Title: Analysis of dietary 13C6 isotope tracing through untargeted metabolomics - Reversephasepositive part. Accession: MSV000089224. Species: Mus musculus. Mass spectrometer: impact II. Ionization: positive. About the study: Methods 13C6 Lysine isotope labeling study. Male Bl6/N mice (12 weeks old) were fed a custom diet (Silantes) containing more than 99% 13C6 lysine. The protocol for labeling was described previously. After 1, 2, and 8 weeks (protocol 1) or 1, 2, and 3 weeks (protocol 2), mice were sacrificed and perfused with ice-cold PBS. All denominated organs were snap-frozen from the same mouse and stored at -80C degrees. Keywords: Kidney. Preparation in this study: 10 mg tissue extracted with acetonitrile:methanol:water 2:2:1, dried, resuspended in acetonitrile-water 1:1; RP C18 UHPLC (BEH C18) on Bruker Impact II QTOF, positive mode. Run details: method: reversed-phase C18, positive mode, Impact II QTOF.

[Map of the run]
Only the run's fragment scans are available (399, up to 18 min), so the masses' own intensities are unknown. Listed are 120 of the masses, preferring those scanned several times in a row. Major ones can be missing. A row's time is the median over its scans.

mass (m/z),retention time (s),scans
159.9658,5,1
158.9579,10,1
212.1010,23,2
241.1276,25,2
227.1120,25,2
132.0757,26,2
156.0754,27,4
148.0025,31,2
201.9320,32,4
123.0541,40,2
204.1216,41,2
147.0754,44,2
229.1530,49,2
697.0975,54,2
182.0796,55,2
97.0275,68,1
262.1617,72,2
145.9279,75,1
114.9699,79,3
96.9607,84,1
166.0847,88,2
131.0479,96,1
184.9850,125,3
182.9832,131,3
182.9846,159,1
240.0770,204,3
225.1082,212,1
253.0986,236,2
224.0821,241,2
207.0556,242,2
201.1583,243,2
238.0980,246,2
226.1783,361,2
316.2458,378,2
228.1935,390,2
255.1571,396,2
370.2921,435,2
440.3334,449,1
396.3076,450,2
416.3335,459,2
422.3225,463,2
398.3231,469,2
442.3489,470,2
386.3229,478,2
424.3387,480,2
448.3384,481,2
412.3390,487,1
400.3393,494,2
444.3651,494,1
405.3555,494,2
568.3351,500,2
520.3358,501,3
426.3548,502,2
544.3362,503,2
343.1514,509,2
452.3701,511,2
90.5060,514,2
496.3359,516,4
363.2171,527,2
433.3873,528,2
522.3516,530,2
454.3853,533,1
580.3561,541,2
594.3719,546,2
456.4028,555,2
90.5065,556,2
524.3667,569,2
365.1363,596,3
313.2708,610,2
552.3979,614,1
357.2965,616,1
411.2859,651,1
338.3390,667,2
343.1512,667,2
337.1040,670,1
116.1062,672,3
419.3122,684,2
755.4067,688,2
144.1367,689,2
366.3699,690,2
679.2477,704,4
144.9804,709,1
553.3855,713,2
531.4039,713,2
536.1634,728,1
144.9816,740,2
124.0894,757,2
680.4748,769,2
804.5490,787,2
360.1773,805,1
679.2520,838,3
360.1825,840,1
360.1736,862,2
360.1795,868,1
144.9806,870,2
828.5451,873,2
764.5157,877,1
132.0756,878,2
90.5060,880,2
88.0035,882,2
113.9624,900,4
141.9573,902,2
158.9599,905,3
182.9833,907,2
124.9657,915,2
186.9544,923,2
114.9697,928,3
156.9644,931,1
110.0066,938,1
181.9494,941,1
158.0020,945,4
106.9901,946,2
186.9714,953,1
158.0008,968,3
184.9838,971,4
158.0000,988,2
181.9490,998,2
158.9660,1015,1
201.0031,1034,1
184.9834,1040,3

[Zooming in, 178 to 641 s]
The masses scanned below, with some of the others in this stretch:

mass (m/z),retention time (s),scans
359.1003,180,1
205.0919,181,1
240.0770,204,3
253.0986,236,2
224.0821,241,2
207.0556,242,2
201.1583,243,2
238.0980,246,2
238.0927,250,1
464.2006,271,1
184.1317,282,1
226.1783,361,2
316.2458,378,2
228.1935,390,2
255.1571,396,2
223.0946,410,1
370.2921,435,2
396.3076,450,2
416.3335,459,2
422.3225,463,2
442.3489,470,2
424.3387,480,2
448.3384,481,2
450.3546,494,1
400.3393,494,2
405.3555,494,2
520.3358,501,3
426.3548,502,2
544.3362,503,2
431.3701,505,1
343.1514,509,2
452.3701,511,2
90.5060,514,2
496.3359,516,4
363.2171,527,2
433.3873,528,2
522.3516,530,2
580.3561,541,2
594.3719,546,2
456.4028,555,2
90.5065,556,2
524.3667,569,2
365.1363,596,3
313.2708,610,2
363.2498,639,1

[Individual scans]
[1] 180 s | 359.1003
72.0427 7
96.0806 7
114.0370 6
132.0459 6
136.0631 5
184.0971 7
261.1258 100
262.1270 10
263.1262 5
Likely Phosphopantetheine, CC(C)(COP(=O)(O)O)C(O)C(=O)NCCC(=O)NCCS (C11H23N2O7PS, [M+H]+).
Structure candidates for C11H23N2O7PS [M+H]+, most likely first:
  0.79 Phosphopantetheine, CC(C)(COP(=O)(O)O)C(O)C(=O)NCCC(=O)NCCS
  0.21 not listed
Fragment ions:
  261.1258 = C11H21N2O3S+ from *CC(C)(C)C(O)C(=O)NCCC(=O)NCCS
  184.0971 = C9H14NO3+
  114.0370 = C5H8NS+
  96.0806 = C6H10N+

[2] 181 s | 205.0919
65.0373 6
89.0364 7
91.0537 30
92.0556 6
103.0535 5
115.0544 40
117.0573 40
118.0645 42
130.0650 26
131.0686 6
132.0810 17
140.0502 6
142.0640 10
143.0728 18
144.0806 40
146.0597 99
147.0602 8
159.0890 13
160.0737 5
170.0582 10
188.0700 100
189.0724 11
Not annotated.

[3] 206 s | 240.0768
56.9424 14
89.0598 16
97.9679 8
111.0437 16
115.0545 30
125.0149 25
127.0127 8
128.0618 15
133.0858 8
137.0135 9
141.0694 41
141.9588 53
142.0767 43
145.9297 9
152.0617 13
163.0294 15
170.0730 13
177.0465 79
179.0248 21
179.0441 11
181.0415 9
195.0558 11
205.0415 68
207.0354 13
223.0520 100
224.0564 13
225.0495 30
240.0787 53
Ion formula C12H15ClNO2+; adduct and structure open.
Fragment ions:
  240.0787 = precursor
  223.0520 = C12H12ClO2+ (loss of NH3)
  205.0415 = C12H10ClO+ (loss of H2O + NH3)
  195.0558 = C11H12ClO+ (loss of CH3NO)
  181.0415 = C10H10ClO+ (loss of C2H5NO)
  179.0248 = C10H8ClO+ (loss of C2H7NO)
  177.0465 = C11H10Cl+ (loss of CH5NO2)
  170.0730 = C9H13ClN+ (loss of C3H2O2)
  152.0617 = C12H8+•
  142.0767 = C11H10+•
  141.0694 = C11H9+
  128.0618 = C10H8+•
  125.0149 = C7H6Cl+
  115.0545 = C9H7+
  111.0437 = C6H7O2+

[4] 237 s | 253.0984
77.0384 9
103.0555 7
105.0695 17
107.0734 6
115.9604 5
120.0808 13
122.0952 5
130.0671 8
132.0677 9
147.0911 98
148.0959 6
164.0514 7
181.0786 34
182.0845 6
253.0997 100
C12H17N2O2S+; most likely C12H16N2O2S as [M+H]+. No structure assigned.
Structure candidates for C12H16N2O2S [M+H]+, most likely first:
  0.17 Cc1cccc(C)c1N=C(N)SCCC(=O)O (in silico)
  0.83 not listed
Fragment ions:
  253.0997 = precursor
  181.0786 = C9H13N2S+ (loss of C3H4O2)
  164.0514 = C9H10NS+ (loss of C3H7NO2)
  147.0911 = C9H11N2+
  122.0952 = C8H12N+
  120.0808 = C8H10N+
  105.0695 = C8H9+
  77.0384 = C6H5+

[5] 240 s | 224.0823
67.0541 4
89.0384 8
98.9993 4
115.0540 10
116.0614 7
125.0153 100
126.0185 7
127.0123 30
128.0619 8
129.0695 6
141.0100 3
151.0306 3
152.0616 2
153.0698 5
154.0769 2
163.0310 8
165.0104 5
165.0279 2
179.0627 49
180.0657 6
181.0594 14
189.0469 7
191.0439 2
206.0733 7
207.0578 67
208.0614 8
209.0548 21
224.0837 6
Ion formula C12H15ClNO+; adduct and structure open.
Fragment ions:
  224.0837 = precursor
  206.0733 = C12H13ClN+ (loss of H2O)
  189.0469 = C12H10Cl+ (loss of H2O + NH3)
  179.0627 = C11H12Cl+ (loss of CH3NO)
  165.0104 = C9H6ClO+ (loss of C3H9N)
  163.0310 = C10H8Cl+ (loss of C2H7NO)
  129.0695 = C10H9+ (loss of C2H6ClNO)
  125.0153 = C7H6Cl+ (loss of C5H9NO)
  115.0540 = C9H7+
  89.0384 = C7H5+
  67.0541 = C5H7+

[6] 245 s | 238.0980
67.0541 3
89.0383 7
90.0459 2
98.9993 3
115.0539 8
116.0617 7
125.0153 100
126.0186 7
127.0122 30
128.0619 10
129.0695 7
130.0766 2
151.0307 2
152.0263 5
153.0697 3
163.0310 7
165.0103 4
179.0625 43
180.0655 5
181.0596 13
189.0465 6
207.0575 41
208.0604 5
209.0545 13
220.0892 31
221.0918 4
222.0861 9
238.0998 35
Ion formula C13H17ClNO+; adduct and structure open.
Fragment ions:
  238.0998 = precursor
  207.0575 = C12H12ClO+ (loss of CH5N)
  189.0465 = C12H10Cl+
  179.0625 = C11H12Cl+ (loss of C2H5NO)
  163.0310 = C10H8Cl+ (loss of C3H9NO)
  152.0263 = C8H7ClN+ (loss of C5H10O)
  129.0695 = C10H9+
  125.0153 = C7H6Cl+
  115.0539 = C9H7+
  89.0383 = C7H5+

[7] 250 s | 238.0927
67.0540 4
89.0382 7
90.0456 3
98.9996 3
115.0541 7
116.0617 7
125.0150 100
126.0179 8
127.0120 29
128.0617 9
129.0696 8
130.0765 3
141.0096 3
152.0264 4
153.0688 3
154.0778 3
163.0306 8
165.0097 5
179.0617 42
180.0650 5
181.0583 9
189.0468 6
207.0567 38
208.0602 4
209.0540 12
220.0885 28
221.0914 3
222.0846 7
Not annotated.

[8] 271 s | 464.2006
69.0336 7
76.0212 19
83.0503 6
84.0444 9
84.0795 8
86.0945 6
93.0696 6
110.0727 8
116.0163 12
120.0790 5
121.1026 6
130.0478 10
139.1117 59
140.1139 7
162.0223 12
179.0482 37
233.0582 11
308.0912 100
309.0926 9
Likely 4-hydroxynonenal glutathione, CCCCCC(O)C(CC=O)SCC(NC(=O)CCC(N)C(=O)O)C(=O)NCC(=O)O or a close isomer (C19H33N3O8S, [M+H]+). Likely class: Carboxylic acids and derivatives.
Fragment ions:
  308.0912 = C10H18N3O6S+
  162.0223 = C5H8NO3S+
  139.1117 = C9H15O+
  116.0163 = C4H6NOS+
  93.0696 = C7H9+
  84.0795 = C5H10N+
  84.0444 = C4H6NO+
  76.0212 = C2H6NS+
  69.0336 = C4H5O+

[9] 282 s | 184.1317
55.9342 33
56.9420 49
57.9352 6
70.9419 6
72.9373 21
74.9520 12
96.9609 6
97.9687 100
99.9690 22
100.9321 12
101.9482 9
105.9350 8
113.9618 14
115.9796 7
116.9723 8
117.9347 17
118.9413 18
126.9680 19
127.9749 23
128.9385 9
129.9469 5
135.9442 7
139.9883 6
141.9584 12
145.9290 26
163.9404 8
Ion formula probably C10H18NO2+. Another ion of the same compound would help confirm this. Some main peaks are unassigned, so the spectrum may be mixed.

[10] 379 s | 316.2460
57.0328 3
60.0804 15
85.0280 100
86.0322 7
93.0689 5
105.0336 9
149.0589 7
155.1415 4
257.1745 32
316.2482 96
Lipid: CAR 10:0 (C17H33NO4, [M+H]+).
Fragment ions:
  316.2482 = precursor
  257.1745 = C14H25O4+ (loss of C3H9N)
  149.0589 = C9H9O2+
  105.0336 = C7H5O+
  93.0689 = C7H9+
  85.0280 = C4H5O2+
  60.0804 = C3H10N+

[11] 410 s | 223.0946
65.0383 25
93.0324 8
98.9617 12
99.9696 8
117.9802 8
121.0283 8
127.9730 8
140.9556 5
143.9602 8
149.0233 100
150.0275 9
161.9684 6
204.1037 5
C12H15O4+; most likely C12H14O4 as [M+H]+. No structure assigned. This scan alone may not settle the call.
Structure candidates for C12H14O4 [M+H]+, most likely first:
  0.20 Diethyl phthalate, CCOC(=O)c1ccccc1C(=O)OCC
  0.12 Monobutyl phthalate, CCCCOC(=O)c1ccccc1C(=O)O
  0.68 not listed
Fragment ions:
  149.0233 = C8H5O3+ (loss of C4H10O)
  121.0283 = C7H5O2+
  93.0324 = C6H5O+
  65.0383 = C5H5+

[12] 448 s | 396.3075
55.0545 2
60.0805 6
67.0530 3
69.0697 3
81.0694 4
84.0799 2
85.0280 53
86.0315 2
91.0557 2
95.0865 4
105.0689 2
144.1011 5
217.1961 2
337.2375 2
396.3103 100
CAR 16:2, C23H41NO4, [M+H]+; acylcarnitine by its class-specific fragments.
Fragment ions:
  396.3103 = precursor
  144.1011 = C7H14NO2+
  85.0280 = C4H5O2+
  81.0694 = C6H9+
  69.0697 = C5H9+
  60.0805 = C3H10N+

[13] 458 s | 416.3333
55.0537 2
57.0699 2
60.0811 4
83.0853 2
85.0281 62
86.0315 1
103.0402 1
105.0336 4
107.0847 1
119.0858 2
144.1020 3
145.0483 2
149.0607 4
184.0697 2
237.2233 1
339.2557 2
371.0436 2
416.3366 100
Lipid: CAR 16:0;O (C23H45NO5, [M+H]+).
Fragment ions:
  416.3366 = precursor
  144.1020 = C7H14NO2+
  105.0336 = C7H5O+
  85.0281 = C4H5O2+
  60.0811 = C3H10N+

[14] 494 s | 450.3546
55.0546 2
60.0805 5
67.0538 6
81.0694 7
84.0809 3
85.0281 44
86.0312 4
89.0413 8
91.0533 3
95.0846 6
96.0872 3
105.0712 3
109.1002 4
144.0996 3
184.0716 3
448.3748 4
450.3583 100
Ion formula probably C27H48NO4+. This scan alone may not settle the call.
Fragment ions:
  450.3583 = precursor
  109.1002 = C8H13+
  95.0846 = C7H11+
  91.0533 = C7H7+
  85.0281 = C4H5O2+
  84.0809 = C5H10N+
  81.0694 = C6H9+
  67.0538 = C5H7+
  60.0805 = C3H10N+
  55.0546 = C4H7+

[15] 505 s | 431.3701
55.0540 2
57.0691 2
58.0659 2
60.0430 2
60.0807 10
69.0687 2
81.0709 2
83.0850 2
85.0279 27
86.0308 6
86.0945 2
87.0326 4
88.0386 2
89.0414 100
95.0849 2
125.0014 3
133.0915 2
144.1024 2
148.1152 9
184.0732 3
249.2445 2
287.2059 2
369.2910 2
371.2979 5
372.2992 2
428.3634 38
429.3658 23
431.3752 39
Unknown.

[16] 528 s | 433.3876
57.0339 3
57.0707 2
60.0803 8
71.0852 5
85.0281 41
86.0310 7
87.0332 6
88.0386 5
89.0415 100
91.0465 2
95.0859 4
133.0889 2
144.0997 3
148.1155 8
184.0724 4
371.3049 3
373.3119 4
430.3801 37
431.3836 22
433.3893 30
Unassigned.

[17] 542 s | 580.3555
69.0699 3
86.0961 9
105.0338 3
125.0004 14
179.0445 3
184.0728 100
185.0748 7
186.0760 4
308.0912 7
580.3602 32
C28H55NO9P+; most likely C28H54NO9P as [M+H]+. No structure assigned.
Fragment ions:
  580.3602 = precursor
  184.0728 = C5H15NO4P+
  125.0004 = C2H6O4P+
  86.0961 = C5H12N+

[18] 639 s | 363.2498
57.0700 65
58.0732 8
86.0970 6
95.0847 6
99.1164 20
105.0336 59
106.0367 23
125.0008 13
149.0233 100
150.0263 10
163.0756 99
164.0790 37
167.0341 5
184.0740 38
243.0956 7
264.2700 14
Ranked ion formulas (unconfirmed): C22H35O4+ 0.82. Assuming C22H35O4+: fragments: 167.0341 C8H7O4+, 163.0756 C10H11O2+, 149.0233 C8H5O3+, 105.0336 C7H5O+, 99.1164 C7H15+, 95.0847 C7H11+, 57.0700 C4H9+.

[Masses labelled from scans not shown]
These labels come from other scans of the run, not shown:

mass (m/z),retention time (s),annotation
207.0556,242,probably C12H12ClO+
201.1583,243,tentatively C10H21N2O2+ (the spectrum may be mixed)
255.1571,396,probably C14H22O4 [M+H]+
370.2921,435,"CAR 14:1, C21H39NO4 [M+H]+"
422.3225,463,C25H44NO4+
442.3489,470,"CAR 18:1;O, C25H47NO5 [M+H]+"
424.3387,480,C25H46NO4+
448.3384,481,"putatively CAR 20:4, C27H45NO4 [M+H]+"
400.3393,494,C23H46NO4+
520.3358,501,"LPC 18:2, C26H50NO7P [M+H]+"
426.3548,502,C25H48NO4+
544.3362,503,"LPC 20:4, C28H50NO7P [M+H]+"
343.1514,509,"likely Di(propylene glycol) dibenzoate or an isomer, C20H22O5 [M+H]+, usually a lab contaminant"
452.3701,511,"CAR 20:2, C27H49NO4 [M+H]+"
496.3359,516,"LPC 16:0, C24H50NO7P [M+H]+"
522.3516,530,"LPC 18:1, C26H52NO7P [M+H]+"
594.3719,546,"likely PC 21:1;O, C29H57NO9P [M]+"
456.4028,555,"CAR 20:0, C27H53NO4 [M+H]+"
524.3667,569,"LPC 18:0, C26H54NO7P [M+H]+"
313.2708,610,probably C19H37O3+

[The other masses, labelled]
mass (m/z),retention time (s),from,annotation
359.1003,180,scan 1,"likely Phosphopantetheine, C11H23N2O7PS [M+H]+"
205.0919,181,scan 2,unknown
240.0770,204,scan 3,C12H15ClNO2+
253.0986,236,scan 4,probably C12H16N2O2S [M+H]+
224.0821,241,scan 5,C12H15ClNO+
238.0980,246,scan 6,C13H17ClNO+
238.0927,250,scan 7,unknown
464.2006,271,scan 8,"likely 4-hydroxynonenal glutathione or an isomer, C19H33N3O8S [M+H]+"
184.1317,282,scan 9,tentatively C10H18NO2+ (the spectrum may be mixed)
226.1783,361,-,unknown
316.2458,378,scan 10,"CAR 10:0, C17H33NO4 [M+H]+"
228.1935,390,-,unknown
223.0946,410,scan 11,probably C12H14O4 [M+H]+
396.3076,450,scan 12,"CAR 16:2, C23H41NO4 [M+H]+"
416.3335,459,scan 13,"CAR 16:0;O, C23H45NO5 [M+H]+"
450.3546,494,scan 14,tentatively C27H48NO4+
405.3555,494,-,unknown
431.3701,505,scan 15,unknown
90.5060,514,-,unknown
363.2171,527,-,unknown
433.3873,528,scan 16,unknown
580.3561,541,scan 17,probably C28H54NO9P [M+H]+
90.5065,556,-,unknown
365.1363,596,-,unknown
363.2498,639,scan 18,unknown